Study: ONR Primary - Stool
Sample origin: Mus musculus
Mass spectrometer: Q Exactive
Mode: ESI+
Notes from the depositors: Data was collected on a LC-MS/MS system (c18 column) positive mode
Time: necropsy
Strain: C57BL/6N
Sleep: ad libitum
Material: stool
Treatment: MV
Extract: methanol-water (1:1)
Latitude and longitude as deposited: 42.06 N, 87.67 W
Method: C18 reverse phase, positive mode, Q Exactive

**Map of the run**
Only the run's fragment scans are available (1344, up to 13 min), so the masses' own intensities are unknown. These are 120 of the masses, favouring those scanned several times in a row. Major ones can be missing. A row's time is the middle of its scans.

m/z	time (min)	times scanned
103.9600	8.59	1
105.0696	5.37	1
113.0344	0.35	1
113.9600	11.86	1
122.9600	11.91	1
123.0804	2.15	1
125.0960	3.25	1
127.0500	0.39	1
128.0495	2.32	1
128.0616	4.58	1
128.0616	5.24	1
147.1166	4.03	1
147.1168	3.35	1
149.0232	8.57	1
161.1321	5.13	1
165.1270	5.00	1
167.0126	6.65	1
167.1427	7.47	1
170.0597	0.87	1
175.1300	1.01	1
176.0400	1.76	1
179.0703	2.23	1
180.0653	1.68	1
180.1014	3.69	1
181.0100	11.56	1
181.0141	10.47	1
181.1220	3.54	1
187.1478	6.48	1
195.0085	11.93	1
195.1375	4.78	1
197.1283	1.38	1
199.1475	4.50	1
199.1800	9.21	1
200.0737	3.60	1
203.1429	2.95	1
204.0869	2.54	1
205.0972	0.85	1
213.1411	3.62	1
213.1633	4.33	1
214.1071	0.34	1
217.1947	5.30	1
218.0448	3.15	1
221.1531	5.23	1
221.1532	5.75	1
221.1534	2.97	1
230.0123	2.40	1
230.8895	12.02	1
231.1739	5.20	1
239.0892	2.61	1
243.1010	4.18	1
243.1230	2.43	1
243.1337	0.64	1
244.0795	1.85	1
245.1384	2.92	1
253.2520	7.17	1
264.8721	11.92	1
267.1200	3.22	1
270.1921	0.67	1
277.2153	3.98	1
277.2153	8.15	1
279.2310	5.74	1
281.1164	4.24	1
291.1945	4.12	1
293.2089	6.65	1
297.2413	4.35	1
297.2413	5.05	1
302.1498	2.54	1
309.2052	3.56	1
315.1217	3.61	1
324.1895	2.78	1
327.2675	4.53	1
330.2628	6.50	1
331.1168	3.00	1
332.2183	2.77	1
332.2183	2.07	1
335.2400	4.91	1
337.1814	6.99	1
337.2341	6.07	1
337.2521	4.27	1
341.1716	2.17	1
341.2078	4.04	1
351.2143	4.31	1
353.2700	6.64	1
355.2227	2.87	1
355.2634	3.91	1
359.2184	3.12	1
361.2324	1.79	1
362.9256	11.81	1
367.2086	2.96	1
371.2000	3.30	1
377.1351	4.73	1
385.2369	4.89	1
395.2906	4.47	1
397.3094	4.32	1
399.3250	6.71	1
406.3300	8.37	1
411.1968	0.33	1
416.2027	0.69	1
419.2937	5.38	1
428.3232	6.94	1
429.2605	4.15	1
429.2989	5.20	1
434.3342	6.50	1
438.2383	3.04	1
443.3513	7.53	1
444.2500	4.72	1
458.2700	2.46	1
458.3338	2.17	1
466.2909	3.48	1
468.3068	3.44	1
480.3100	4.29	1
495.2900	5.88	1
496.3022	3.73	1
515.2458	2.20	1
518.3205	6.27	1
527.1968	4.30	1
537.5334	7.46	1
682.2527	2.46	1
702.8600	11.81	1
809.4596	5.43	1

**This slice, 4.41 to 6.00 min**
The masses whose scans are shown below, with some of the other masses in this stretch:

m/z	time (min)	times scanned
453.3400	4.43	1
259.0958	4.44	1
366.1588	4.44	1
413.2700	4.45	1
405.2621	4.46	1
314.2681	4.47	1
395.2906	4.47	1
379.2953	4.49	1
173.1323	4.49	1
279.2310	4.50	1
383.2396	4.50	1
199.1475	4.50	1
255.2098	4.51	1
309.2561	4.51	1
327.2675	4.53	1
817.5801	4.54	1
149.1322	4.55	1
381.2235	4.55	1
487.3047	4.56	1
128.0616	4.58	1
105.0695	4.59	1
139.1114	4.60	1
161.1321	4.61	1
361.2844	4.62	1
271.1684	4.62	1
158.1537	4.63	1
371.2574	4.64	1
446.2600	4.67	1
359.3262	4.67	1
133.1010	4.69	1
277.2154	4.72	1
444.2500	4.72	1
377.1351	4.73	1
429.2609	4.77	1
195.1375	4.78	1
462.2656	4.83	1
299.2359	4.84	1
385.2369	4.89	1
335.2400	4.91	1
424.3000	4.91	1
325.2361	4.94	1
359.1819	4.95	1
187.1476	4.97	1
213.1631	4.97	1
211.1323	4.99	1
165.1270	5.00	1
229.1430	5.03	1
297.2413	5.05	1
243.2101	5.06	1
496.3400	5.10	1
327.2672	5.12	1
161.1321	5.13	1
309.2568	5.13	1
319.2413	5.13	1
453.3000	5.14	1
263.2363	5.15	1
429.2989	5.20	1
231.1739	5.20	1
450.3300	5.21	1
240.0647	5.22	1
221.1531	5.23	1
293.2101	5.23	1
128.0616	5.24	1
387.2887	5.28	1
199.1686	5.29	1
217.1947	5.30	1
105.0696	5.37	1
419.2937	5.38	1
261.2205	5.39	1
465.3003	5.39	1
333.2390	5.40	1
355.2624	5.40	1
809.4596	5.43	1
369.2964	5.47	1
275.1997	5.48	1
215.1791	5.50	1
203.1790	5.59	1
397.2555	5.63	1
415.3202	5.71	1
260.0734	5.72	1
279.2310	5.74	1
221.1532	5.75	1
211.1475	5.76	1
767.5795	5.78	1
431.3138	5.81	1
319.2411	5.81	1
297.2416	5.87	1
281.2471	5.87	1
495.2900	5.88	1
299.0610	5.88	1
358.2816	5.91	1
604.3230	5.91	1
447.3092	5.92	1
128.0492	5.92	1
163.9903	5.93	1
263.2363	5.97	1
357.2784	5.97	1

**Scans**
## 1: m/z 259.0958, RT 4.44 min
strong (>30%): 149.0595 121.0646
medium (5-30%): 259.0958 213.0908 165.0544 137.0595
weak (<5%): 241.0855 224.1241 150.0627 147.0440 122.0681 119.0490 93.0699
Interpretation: O-Desmethylangolensin, CC(C(=O)c1ccc(O)cc1O)c1ccc(O)cc1; C15H14O4, [M+H]+. No standard was run.
Fragment ions:
259.0958 = C15H15O4+ (precursor)
241.0855 = C15H13O3+ loss of H2O
213.0908 = C14H13O2+ loss of CH2O2
165.0544 = C9H9O3+ (piece *C(C)C(=O)c1ccc(O)cc1O)
149.0595 = C9H9O2+ (piece *C(=O)C(C)c1ccc(O)cc1)
137.0595 = C8H9O2+
121.0646 = C8H9O+ (piece *C(C)c1ccc(O)cc1)
119.0490 = C8H7O+
Possible structures for C15H14O4 [M+H]+ (probability):
O-Desmethylangolensin, CC(C(=O)c1ccc(O)cc1O)c1ccc(O)cc1 97%
something else 3%

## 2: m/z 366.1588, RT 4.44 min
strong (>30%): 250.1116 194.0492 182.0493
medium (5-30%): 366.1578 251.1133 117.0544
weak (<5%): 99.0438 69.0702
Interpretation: C16H24N5O3S+; most likely C16H23N5O3S as [M+H]+. No structure assigned.
Fragment ions:
366.1578 = C16H24N5O3S+ (precursor)
250.1116 = C11H16N5S+
194.0492 = C7H8N5S+
182.0493 = C6H8N5S+
117.0544 = C5H9O3+
99.0438 = C5H7O2+
Possible structures for C16H23N5O3S [M+H]+ (probability):
CSc1nc(NCC=C(C)C)c2ncn(C3CC(O)C(CO)O3)c2n1 (in silico) 19%
something else 81%

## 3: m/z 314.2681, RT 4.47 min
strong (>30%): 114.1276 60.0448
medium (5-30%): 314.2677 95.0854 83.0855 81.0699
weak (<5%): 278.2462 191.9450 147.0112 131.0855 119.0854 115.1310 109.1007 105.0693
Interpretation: Ion formula C18H36NO3+; adduct and structure open.
Fragment ions:
314.2677 = C18H36NO3+ (precursor)
278.2462 = C18H32NO+ loss of 2 H2O
131.0855 = C10H11+
119.0854 = C9H11+
114.1276 = C7H16N+
95.0854 = C7H11+
83.0855 = C6H11+
81.0699 = C6H9+
60.0448 = C2H6NO+

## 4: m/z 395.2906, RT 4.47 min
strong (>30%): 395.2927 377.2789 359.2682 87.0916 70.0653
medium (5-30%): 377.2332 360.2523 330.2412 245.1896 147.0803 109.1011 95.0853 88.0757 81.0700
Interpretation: Ion formula C22H39N2O4+; adduct and structure open.
Fragment ions:
395.2927 = C22H39N2O4+ (precursor)
377.2789 = C22H37N2O3+ loss of H2O
360.2523 = C22H34NO3+ loss of H2O + NH3
359.2682 = C22H35N2O2+ loss of 2 H2O
330.2412 = C21H32NO2+
245.1896 = C17H25O+
147.0803 = C10H11O+
109.1011 = C8H13+
95.0853 = C7H11+
88.0757 = C4H10NO+
87.0916 = C4H11N2+
81.0700 = C6H9+
70.0653 = C4H8N+

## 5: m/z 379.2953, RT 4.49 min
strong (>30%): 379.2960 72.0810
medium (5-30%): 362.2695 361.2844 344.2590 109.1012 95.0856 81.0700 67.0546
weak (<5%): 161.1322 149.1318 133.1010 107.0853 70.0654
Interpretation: C22H39N2O3+; most likely C22H38N2O3 as [M+H]+. No structure assigned.
Fragment ions:
379.2960 = C22H39N2O3+ (precursor)
362.2695 = C22H36NO3+ loss of NH3
361.2844 = C22H37N2O2+ loss of H2O
344.2590 = C22H34NO2+ loss of H2O + NH3
161.1322 = C12H17+
149.1318 = C11H17+
133.1010 = C10H13+
109.1012 = C8H13+
107.0853 = C8H11+
95.0856 = C7H11+
81.0700 = C6H9+
72.0810 = C4H10N+
70.0654 = C4H8N+
67.0546 = C5H7+

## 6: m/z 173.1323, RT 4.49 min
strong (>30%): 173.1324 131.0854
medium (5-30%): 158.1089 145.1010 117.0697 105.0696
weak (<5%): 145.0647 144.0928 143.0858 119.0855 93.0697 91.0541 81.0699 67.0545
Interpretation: Ion formula C13H17+; adduct and structure open.
Fragment ions:
173.1324 = C13H17+ (precursor)
158.1089 = C12H14+•
145.1010 = C11H13+ loss of C2H4
143.0858 = C11H11+ loss of C2H6
131.0854 = C10H11+ loss of C3H6
119.0855 = C9H11+ loss of C4H6
117.0697 = C9H9+ loss of C4H8
105.0696 = C8H9+ loss of C5H8
93.0697 = C7H9+ loss of C6H8
91.0541 = C7H7+ loss of C6H10
81.0699 = C6H9+ loss of C7H8
67.0545 = C5H7+

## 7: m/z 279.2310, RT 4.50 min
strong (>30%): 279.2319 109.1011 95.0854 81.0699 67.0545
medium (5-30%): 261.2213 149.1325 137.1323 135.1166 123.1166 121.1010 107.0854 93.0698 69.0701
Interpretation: Ion formula C18H31O2+; adduct and structure open.
Fragment ions:
279.2319 = C18H31O2+ (precursor)
261.2213 = C18H29O+ loss of H2O
149.1325 = C11H17+
137.1323 = C10H17+
135.1166 = C10H15+
123.1166 = C9H15+
121.1010 = C9H13+
109.1011 = C8H13+
107.0854 = C8H11+
95.0854 = C7H11+
93.0698 = C7H9+
81.0699 = C6H9+
69.0701 = C5H9+
67.0545 = C5H7+

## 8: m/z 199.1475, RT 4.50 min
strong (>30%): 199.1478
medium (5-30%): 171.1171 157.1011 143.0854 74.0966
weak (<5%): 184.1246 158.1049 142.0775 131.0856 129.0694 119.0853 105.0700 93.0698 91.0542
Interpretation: Ion formula C15H19+; adduct and structure open.
Fragment ions:
199.1478 = C15H19+ (precursor)
184.1246 = C14H16+•
171.1171 = C13H15+ loss of C2H4
157.1011 = C12H13+ loss of C3H6
143.0854 = C11H11+ loss of C4H8
131.0856 = C10H11+ loss of C5H8
129.0694 = C10H9+ loss of C5H10
119.0853 = C9H11+ loss of C6H8
105.0700 = C8H9+ loss of C7H10
93.0698 = C7H9+
91.0542 = C7H7+

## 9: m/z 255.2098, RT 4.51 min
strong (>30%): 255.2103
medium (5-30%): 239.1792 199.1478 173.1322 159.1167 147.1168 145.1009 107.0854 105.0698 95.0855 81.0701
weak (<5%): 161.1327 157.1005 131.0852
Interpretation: Ion formula C19H27+; adduct and structure open.
Fragment ions:
255.2103 = C19H27+ (precursor)
239.1792 = C18H23+ loss of CH4
199.1478 = C15H19+ loss of C4H8
173.1322 = C13H17+ loss of C6H10
161.1327 = C12H17+ loss of C7H10
159.1167 = C12H15+ loss of C7H12
157.1005 = C12H13+ loss of C7H14
147.1168 = C11H15+
145.1009 = C11H13+
131.0852 = C10H11+
107.0854 = C8H11+
105.0698 = C8H9+
95.0855 = C7H11+
81.0701 = C6H9+
Possible structures (probability):
Androsterone, CC12CCC3C(CCC4CC(O)CCC43C)C1CCC2=O as [M+H-2H2O]+ 17%
CC12CCCC1C1=CC=C3C=CCCC3(C)C1CC2 as [M+H]+ 16%
something else 67%

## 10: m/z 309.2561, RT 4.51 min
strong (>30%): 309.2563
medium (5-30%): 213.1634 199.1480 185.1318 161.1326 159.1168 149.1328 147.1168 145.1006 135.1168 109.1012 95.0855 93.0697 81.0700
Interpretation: Ion formula C23H33+; adduct and structure open. Another ion of the same compound would help confirm this.
Fragment ions:
309.2563 = C23H33+ (precursor)
213.1634 = C16H21+ loss of C7H12
199.1480 = C15H19+
185.1318 = C14H17+
161.1326 = C12H17+
159.1168 = C12H15+
149.1328 = C11H17+
147.1168 = C11H15+
145.1006 = C11H13+
135.1168 = C10H15+
109.1012 = C8H13+
95.0855 = C7H11+
93.0697 = C7H9+
81.0700 = C6H9+

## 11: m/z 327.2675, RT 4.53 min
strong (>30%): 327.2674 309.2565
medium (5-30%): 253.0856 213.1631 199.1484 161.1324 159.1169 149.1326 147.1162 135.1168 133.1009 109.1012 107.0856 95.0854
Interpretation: Best ion formula, uncertain: C23H35O+.
Fragment ions:
327.2674 = C23H35O+ (precursor)
309.2565 = C23H33+ loss of H2O
213.1631 = C16H21+
199.1484 = C15H19+
161.1324 = C12H17+
159.1169 = C12H15+
149.1326 = C11H17+
147.1162 = C11H15+
135.1168 = C10H15+
133.1009 = C10H13+
109.1012 = C8H13+
107.0856 = C8H11+
95.0854 = C7H11+
Possible structures (probability):
C#CC(C)C1CCC2C3CC=C4CC(O)CCC4(C)C3CCC12C as [M+H]+ 10%
C=C1C=CCC23CCC4C(CCC5CC(O)CCC54C)C2CCC13 as [M+H]+ 4%
C=C=CC(O)C1CCC2C3CCC4CC(O)CCC4(C)C3CCC12C as [M+H-H2O]+ 3%
something else 83%

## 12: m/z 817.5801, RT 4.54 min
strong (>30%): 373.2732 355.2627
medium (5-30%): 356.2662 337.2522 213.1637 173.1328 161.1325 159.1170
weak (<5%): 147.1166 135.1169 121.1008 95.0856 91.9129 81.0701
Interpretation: Ion formula C48H81O10+; adduct and structure open.
Fragment ions:
373.2732 = C24H37O3+
355.2627 = C24H35O2+
337.2522 = C24H33O+
213.1637 = C16H21+
173.1328 = C13H17+
161.1325 = C12H17+
159.1170 = C12H15+
147.1166 = C11H15+

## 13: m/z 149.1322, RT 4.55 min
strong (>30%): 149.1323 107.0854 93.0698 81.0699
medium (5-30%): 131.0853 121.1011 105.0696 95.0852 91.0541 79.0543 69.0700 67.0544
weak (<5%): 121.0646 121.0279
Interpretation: Ion formula C11H17+; adduct and structure open.
Fragment ions:
149.1323 = C11H17+ (precursor)
121.1011 = C9H13+ loss of C2H4
107.0854 = C8H11+ loss of C3H6
105.0696 = C8H9+ loss of C3H8
95.0852 = C7H11+ loss of C4H6
93.0698 = C7H9+ loss of C4H8
91.0541 = C7H7+ loss of C4H10
81.0699 = C6H9+ loss of C5H8
79.0543 = C6H7+ loss of C5H10
69.0700 = C5H9+ loss of C6H8
67.0544 = C5H7+ loss of C6H10

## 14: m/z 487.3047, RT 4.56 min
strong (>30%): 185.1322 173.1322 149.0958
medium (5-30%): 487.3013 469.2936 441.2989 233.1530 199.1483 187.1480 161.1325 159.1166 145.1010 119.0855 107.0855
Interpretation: Ion formula C29H43O6+; adduct and structure open.
Fragment ions:
487.3013 = C29H43O6+ (precursor)
469.2936 = C29H41O5+ loss of H2O
441.2989 = C28H41O4+ loss of CH2O2
233.1530 = C15H21O2+
199.1483 = C15H19+
187.1480 = C14H19+
185.1322 = C14H17+
173.1322 = C13H17+
161.1325 = C12H17+
159.1166 = C12H15+
149.0958 = C10H13O+
145.1010 = C11H13+
119.0855 = C9H11+
107.0855 = C8H11+

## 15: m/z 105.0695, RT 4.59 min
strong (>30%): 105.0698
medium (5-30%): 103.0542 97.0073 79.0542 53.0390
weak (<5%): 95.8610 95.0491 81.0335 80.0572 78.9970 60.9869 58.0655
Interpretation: Ion formula C8H9+; adduct and structure open.
Fragment ions:
105.0698 = C8H9+ (precursor)
79.0542 = C6H7+ loss of C2H2
53.0390 = C4H5+ loss of C4H4

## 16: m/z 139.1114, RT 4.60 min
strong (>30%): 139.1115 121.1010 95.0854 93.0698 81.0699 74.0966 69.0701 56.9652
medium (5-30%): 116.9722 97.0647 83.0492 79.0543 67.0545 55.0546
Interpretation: Ion formula C9H15O+; adduct and structure open.
Fragment ions:
139.1115 = C9H15O+ (precursor)
121.1010 = C9H13+ loss of H2O
97.0647 = C6H9O+ loss of C3H6
95.0854 = C7H11+ loss of C2H4O
93.0698 = C7H9+ loss of C2H6O
83.0492 = C5H7O+ loss of C4H8
81.0699 = C6H9+ loss of C3H6O
79.0543 = C6H7+ loss of C3H8O
69.0701 = C5H9+ loss of C4H6O
67.0545 = C5H7+ loss of C4H8O
55.0546 = C4H7+ loss of C5H8O
Possible structures (probability):
Trans,cis-2,6-Nonadienal, CCC=CCCC=CC=O as [M+H]+ 5%
4-Hydroxynonenal, CCCCCC(O)C=CC=O as [M+H-H2O]+ 5%
2-prop-2-enylcyclohexan-1-one, C=CCC1CCCCC1=O as [M+H]+ 3%
something else 87%

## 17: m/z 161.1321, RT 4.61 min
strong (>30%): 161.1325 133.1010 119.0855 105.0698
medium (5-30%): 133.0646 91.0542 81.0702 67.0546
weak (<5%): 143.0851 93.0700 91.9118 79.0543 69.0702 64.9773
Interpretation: Ion formula C12H17+; adduct and structure open.
Fragment ions:
161.1325 = C12H17+ (precursor)
133.1010 = C10H13+ loss of C2H4
119.0855 = C9H11+ loss of C3H6
105.0698 = C8H9+ loss of C4H8
93.0700 = C7H9+ loss of C5H8
91.0542 = C7H7+ loss of C5H10
81.0702 = C6H9+ loss of C6H8
79.0543 = C6H7+ loss of C6H10
69.0702 = C5H9+ loss of C7H8
67.0546 = C5H7+ loss of C7H10

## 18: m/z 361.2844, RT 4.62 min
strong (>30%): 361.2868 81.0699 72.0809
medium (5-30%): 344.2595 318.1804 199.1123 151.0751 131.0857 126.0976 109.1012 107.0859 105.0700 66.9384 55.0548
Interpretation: C22H37N2O2+; most likely C22H36N2O2 as [M+H]+. No structure assigned.
Fragment ions:
361.2868 = C22H37N2O2+ (precursor)
344.2595 = C22H34NO2+ loss of NH3
151.0751 = C9H11O2+
131.0857 = C10H11+
109.1012 = C8H13+
107.0859 = C8H11+
105.0700 = C8H9+
81.0699 = C6H9+
72.0809 = C4H10N+
55.0548 = C4H7+

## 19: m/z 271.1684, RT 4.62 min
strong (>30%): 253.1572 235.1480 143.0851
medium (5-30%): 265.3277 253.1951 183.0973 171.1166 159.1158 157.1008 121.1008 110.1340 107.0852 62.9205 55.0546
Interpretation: Ion formula C18H23O2+; adduct and structure open.
Fragment ions:
253.1572 = C18H21O+ loss of H2O
235.1480 = C18H19+ loss of 2 H2O
171.1166 = C13H15+
159.1158 = C12H15+
157.1008 = C12H13+
143.0851 = C11H11+
121.1008 = C9H13+
107.0852 = C8H11+
55.0546 = C4H7+

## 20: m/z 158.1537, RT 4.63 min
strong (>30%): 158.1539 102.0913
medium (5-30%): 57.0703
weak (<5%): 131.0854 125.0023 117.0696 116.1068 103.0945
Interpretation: C9H20NO+; most likely C9H19NO as [M+H]+. No structure assigned.
Fragment ions:
158.1539 = C9H20NO+ (precursor)
102.0913 = C5H12NO+ loss of C4H8
57.0703 = C4H9+

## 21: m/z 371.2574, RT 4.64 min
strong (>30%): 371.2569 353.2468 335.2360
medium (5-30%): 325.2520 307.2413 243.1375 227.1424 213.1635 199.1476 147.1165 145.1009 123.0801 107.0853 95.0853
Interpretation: Ion formula C24H35O3+; adduct and structure open. Likely class: Steroids and steroid derivatives.
Fragment ions:
371.2569 = C24H35O3+ (precursor)
353.2468 = C24H33O2+ loss of H2O
335.2360 = C24H31O+ loss of 2 H2O
325.2520 = C23H33O+ loss of CH2O2
307.2413 = C23H31+ loss of CH2O2 + H2O
243.1375 = C16H19O2+
227.1424 = C16H19O+
213.1635 = C16H21+
199.1476 = C15H19+
147.1165 = C11H15+
145.1009 = C11H13+
123.0801 = C8H11O+
107.0853 = C8H11+
95.0853 = C7H11+

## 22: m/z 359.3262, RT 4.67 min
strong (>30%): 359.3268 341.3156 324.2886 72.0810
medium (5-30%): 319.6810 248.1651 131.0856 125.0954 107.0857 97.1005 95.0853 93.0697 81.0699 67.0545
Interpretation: C20H43N2O3+; most likely C20H42N2O3 as [M+H]+. No structure assigned.
Fragment ions:
359.3268 = C20H43N2O3+ (precursor)
341.3156 = C20H41N2O2+ loss of H2O
324.2886 = C20H38NO2+ loss of H2O + NH3
131.0856 = C10H11+
125.0954 = C8H13O+
107.0857 = C8H11+
97.1005 = C7H13+
95.0853 = C7H11+
93.0697 = C7H9+
81.0699 = C6H9+
72.0810 = C4H10N+
67.0545 = C5H7+
Possible structures for C20H42N2O3 [M+H]+ (probability):
NCCCCNC(=O)CCCCCCCCC(O)CCCCCCO (in silico) 9%
NCCCCNC(=O)CCCCCCCC(O)CCCCCCCO (in silico) 7%
something else 84%

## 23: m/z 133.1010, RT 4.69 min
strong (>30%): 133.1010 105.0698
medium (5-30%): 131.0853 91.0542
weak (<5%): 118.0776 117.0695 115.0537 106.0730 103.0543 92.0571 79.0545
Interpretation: Ion formula C10H13+; adduct and structure open.
Fragment ions:
133.1010 = C10H13+ (precursor)
105.0698 = C8H9+ loss of C2H4
91.0542 = C7H7+ loss of C3H6

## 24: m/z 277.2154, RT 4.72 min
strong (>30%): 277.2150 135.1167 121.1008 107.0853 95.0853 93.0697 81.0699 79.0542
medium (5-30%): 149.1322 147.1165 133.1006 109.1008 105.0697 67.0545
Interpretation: Ion formula C18H29O2+; adduct and structure open.
Fragment ions:
277.2150 = C18H29O2+ (precursor)
149.1322 = C11H17+
147.1165 = C11H15+
135.1167 = C10H15+
133.1006 = C10H13+
121.1008 = C9H13+
109.1008 = C8H13+
107.0853 = C8H11+
105.0697 = C8H9+
95.0853 = C7H11+
93.0697 = C7H9+
81.0699 = C6H9+
79.0542 = C6H7+
67.0545 = C5H7+

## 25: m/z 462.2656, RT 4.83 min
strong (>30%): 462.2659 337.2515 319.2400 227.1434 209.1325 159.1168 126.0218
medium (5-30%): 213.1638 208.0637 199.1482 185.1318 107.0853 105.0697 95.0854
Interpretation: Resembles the [M+H-2H2O]+ spectrum of Taurocholic acid (CC(CCC(O)=NCCS(=O)(=O)O)C1CCC2C3C(O)CC4CC(O)CCC4(C)C3CC(O)C12C, m/z 480.2778); the precursor differs by -H2O. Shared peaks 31, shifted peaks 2. That gives C26H40NO4S+. Treat the relationship as a lead only.
Fragment ions:
462.2659 = C26H40NO4S+ (precursor)
337.2515 = C24H33O+
319.2400 = C24H31+
227.1434 = C16H19O+
213.1638 = C16H21+
209.1325 = C16H17+
208.0637 = C7H14NO4S+
199.1482 = C15H19+
185.1318 = C14H17+
159.1168 = C12H15+
126.0218 = C2H8NO3S+
107.0853 = C8H11+
105.0697 = C8H9+
95.0854 = C7H11+

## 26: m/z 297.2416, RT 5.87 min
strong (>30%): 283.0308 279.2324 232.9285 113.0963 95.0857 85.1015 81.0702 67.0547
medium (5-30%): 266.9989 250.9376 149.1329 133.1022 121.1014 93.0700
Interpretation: Ion formula C18H33O3+; adduct and structure open.
Fragment ions:
279.2324 = C18H31O2+ loss of H2O
149.1329 = C11H17+
121.1014 = C9H13+
113.0963 = C7H13O+
95.0857 = C7H11+
93.0700 = C7H9+
85.1015 = C6H13+
81.0702 = C6H9+
67.0547 = C5H7+

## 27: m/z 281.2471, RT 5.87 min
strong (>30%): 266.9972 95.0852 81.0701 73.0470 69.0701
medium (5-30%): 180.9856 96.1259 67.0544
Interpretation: Ion formula C18H33O2+; adduct and structure open.
Fragment ions:
95.0852 = C7H11+
81.0701 = C6H9+
69.0701 = C5H9+
67.0544 = C5H7+

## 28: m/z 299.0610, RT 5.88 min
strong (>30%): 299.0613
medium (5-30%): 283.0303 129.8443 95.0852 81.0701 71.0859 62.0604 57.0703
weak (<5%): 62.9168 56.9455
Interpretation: Reads as metal adduct ion. This scan alone may not settle the call.

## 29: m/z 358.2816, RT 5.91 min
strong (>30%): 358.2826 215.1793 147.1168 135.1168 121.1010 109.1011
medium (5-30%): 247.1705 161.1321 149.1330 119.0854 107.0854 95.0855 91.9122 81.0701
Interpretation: Tentatively ChenoDeoxyCholic acid, CC(CCC(=O)O)C1CCC2C3C(O)CC4CC(O)CCC4(C)C3CCC12C or a related isomer (C24H40O4, [M+H-2H2O]+). The selected precursor is its M+1 isotope peak.

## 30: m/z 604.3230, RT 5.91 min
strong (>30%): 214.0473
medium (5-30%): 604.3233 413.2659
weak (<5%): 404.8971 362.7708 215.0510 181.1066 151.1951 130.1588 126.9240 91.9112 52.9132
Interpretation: Best ion formula, uncertain: C34H47NNaO7+.
Fragment ions:
604.3233 = C34H47NNaO7+ (precursor)
413.2659 = C24H38NaO4+
214.0473 = C10H9NNaO3+
Possible structures for C34H47NO7 [M+Na]+ (probability):
CC(CCC(=O)O)C1CCC2C3C(O)CC4CC(OC(=O)CC5C(=O)Nc6ccccc65)CCC4(C)C3CC(O)C12C (in silico) 23%
something else 77%

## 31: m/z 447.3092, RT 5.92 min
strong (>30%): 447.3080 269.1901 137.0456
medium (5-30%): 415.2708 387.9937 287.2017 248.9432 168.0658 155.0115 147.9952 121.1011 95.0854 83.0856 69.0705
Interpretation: Ion formula C27H43O5+; adduct and structure open. This scan alone may not settle the call.

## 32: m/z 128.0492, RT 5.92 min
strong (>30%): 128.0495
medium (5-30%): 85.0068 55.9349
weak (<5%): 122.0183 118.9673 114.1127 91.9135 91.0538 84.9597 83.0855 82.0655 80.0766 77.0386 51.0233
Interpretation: Ion formula C9H6N+; adduct and structure open. Another ion of the same compound would help confirm this.

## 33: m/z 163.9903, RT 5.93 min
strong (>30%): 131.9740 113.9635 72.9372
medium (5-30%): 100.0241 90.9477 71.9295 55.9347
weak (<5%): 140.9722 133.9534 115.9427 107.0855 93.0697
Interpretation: Reads as inorganic or metal-containing ion.

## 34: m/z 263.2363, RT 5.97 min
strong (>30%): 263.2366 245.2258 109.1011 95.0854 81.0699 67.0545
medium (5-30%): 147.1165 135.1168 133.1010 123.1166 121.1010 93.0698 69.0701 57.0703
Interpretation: Ion formula C18H31O+; adduct and structure open.
Fragment ions:
263.2366 = C18H31O+ (precursor)
245.2258 = C18H29+ loss of H2O
147.1165 = C11H15+
135.1168 = C10H15+
133.1010 = C10H13+
123.1166 = C9H15+
121.1010 = C9H13+
109.1011 = C8H13+
95.0854 = C7H11+
93.0698 = C7H9+
81.0699 = C6H9+
69.0701 = C5H9+
67.0545 = C5H7+
57.0703 = C4H9+

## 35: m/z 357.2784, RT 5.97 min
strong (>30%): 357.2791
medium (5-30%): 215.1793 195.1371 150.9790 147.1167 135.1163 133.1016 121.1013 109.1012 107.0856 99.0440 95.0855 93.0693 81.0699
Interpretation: Ion formula C24H37O2+; adduct and structure open.
Fragment ions:
357.2791 = C24H37O2+ (precursor)
215.1793 = C16H23+
195.1371 = C12H19O2+
147.1167 = C11H15+
135.1163 = C10H15+
133.1016 = C10H13+
121.1013 = C9H13+
109.1012 = C8H13+
107.0856 = C8H11+
99.0440 = C5H7O2+
95.0855 = C7H11+
93.0693 = C7H9+
81.0699 = C6H9+
Possible structures (probability):
CC(CCC(=O)O)C1CCC2C3C(O)CC4C=CCCC4(C)C3CCC12C as [M+H-H2O]+ 10%
CC(CCC(=O)O)C1CCC2C3CCC4CC(O)CCC4(C)C3C(O)CC12C as [M+H-2H2O]+ 6%
Deoxycholic acid, CC(CCC(=O)O)C1CCC2C3CCC4CC(O)CCC4(C)C3CC(O)C12C as [M+H-2H2O]+ 4%
something else 80%

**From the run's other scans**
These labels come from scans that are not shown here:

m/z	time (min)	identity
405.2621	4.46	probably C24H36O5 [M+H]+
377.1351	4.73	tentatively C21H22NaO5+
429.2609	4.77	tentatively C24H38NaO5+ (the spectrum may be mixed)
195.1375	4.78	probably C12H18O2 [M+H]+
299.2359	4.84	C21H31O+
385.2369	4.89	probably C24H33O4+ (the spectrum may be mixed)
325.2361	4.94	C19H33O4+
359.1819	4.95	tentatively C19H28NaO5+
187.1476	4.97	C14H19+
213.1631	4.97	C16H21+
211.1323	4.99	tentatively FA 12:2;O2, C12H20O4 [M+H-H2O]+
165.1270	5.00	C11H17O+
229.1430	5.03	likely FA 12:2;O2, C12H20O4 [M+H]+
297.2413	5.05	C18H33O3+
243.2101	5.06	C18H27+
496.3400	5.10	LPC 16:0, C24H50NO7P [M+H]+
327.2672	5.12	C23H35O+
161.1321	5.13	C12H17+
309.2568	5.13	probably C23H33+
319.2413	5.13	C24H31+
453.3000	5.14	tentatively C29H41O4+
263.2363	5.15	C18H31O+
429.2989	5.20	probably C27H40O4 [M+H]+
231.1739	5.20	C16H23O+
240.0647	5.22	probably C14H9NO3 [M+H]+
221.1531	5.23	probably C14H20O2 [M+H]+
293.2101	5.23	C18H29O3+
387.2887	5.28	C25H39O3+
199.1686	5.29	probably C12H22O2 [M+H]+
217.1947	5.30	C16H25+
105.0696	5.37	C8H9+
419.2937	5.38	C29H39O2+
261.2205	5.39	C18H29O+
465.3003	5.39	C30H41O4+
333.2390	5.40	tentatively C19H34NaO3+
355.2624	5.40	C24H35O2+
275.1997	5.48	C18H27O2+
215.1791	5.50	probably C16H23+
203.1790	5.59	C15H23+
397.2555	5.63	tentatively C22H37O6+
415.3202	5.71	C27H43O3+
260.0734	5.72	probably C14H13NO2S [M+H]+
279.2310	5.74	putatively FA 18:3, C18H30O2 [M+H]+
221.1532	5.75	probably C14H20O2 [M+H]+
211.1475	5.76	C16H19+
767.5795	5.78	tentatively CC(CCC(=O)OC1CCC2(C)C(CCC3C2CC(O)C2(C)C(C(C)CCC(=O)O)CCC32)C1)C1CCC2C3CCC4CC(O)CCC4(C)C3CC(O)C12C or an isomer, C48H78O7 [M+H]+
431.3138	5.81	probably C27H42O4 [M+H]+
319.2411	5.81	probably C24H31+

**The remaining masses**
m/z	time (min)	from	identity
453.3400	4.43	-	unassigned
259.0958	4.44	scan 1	O-Desmethylangolensin, C15H14O4 [M+H]+
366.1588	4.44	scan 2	probably C16H23N5O3S [M+H]+
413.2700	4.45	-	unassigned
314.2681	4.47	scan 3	C18H36NO3+
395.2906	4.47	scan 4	C22H39N2O4+
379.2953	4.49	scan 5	probably C22H38N2O3 [M+H]+
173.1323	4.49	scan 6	C13H17+
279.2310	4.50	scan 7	C18H31O2+
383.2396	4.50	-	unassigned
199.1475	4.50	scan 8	C15H19+
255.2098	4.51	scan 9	C19H27+
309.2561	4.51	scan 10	probably C23H33+
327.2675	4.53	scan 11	tentatively C23H35O+
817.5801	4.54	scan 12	C48H81O10+
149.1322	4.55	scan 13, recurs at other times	C11H17+ (perhaps background, or a peak's tail)
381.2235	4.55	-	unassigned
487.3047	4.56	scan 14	C29H43O6+
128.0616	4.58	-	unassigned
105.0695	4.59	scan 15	C8H9+
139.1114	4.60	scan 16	C9H15O+
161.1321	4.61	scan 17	C12H17+
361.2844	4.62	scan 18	probably C22H36N2O2 [M+H]+
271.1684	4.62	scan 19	C18H23O2+
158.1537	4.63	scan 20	probably C9H19NO [M+H]+
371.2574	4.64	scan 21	C24H35O3+
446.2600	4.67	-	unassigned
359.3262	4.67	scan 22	probably C20H42N2O3 [M+H]+
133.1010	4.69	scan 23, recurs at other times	C10H13+ (perhaps background, or a peak's tail)
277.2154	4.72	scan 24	C18H29O2+
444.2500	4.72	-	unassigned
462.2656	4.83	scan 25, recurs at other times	C26H40NO4S+ (perhaps background, or a peak's tail)
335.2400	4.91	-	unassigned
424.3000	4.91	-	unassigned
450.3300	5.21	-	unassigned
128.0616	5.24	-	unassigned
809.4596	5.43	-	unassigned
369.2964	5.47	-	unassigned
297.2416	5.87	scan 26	C18H33O3+
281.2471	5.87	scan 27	C18H33O2+
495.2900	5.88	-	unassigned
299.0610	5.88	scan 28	probably a metal adduct ion
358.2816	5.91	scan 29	perhaps an isotope peak of C24H37O2+
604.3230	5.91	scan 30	tentatively C34H47NNaO7+
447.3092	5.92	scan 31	probably C27H43O5+
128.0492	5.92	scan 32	probably C9H6N+
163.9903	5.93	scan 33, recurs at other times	probably an inorganic or metal-containing ion (perhaps background, or a peak's tail)
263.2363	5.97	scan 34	C18H31O+
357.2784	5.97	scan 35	C24H37O2+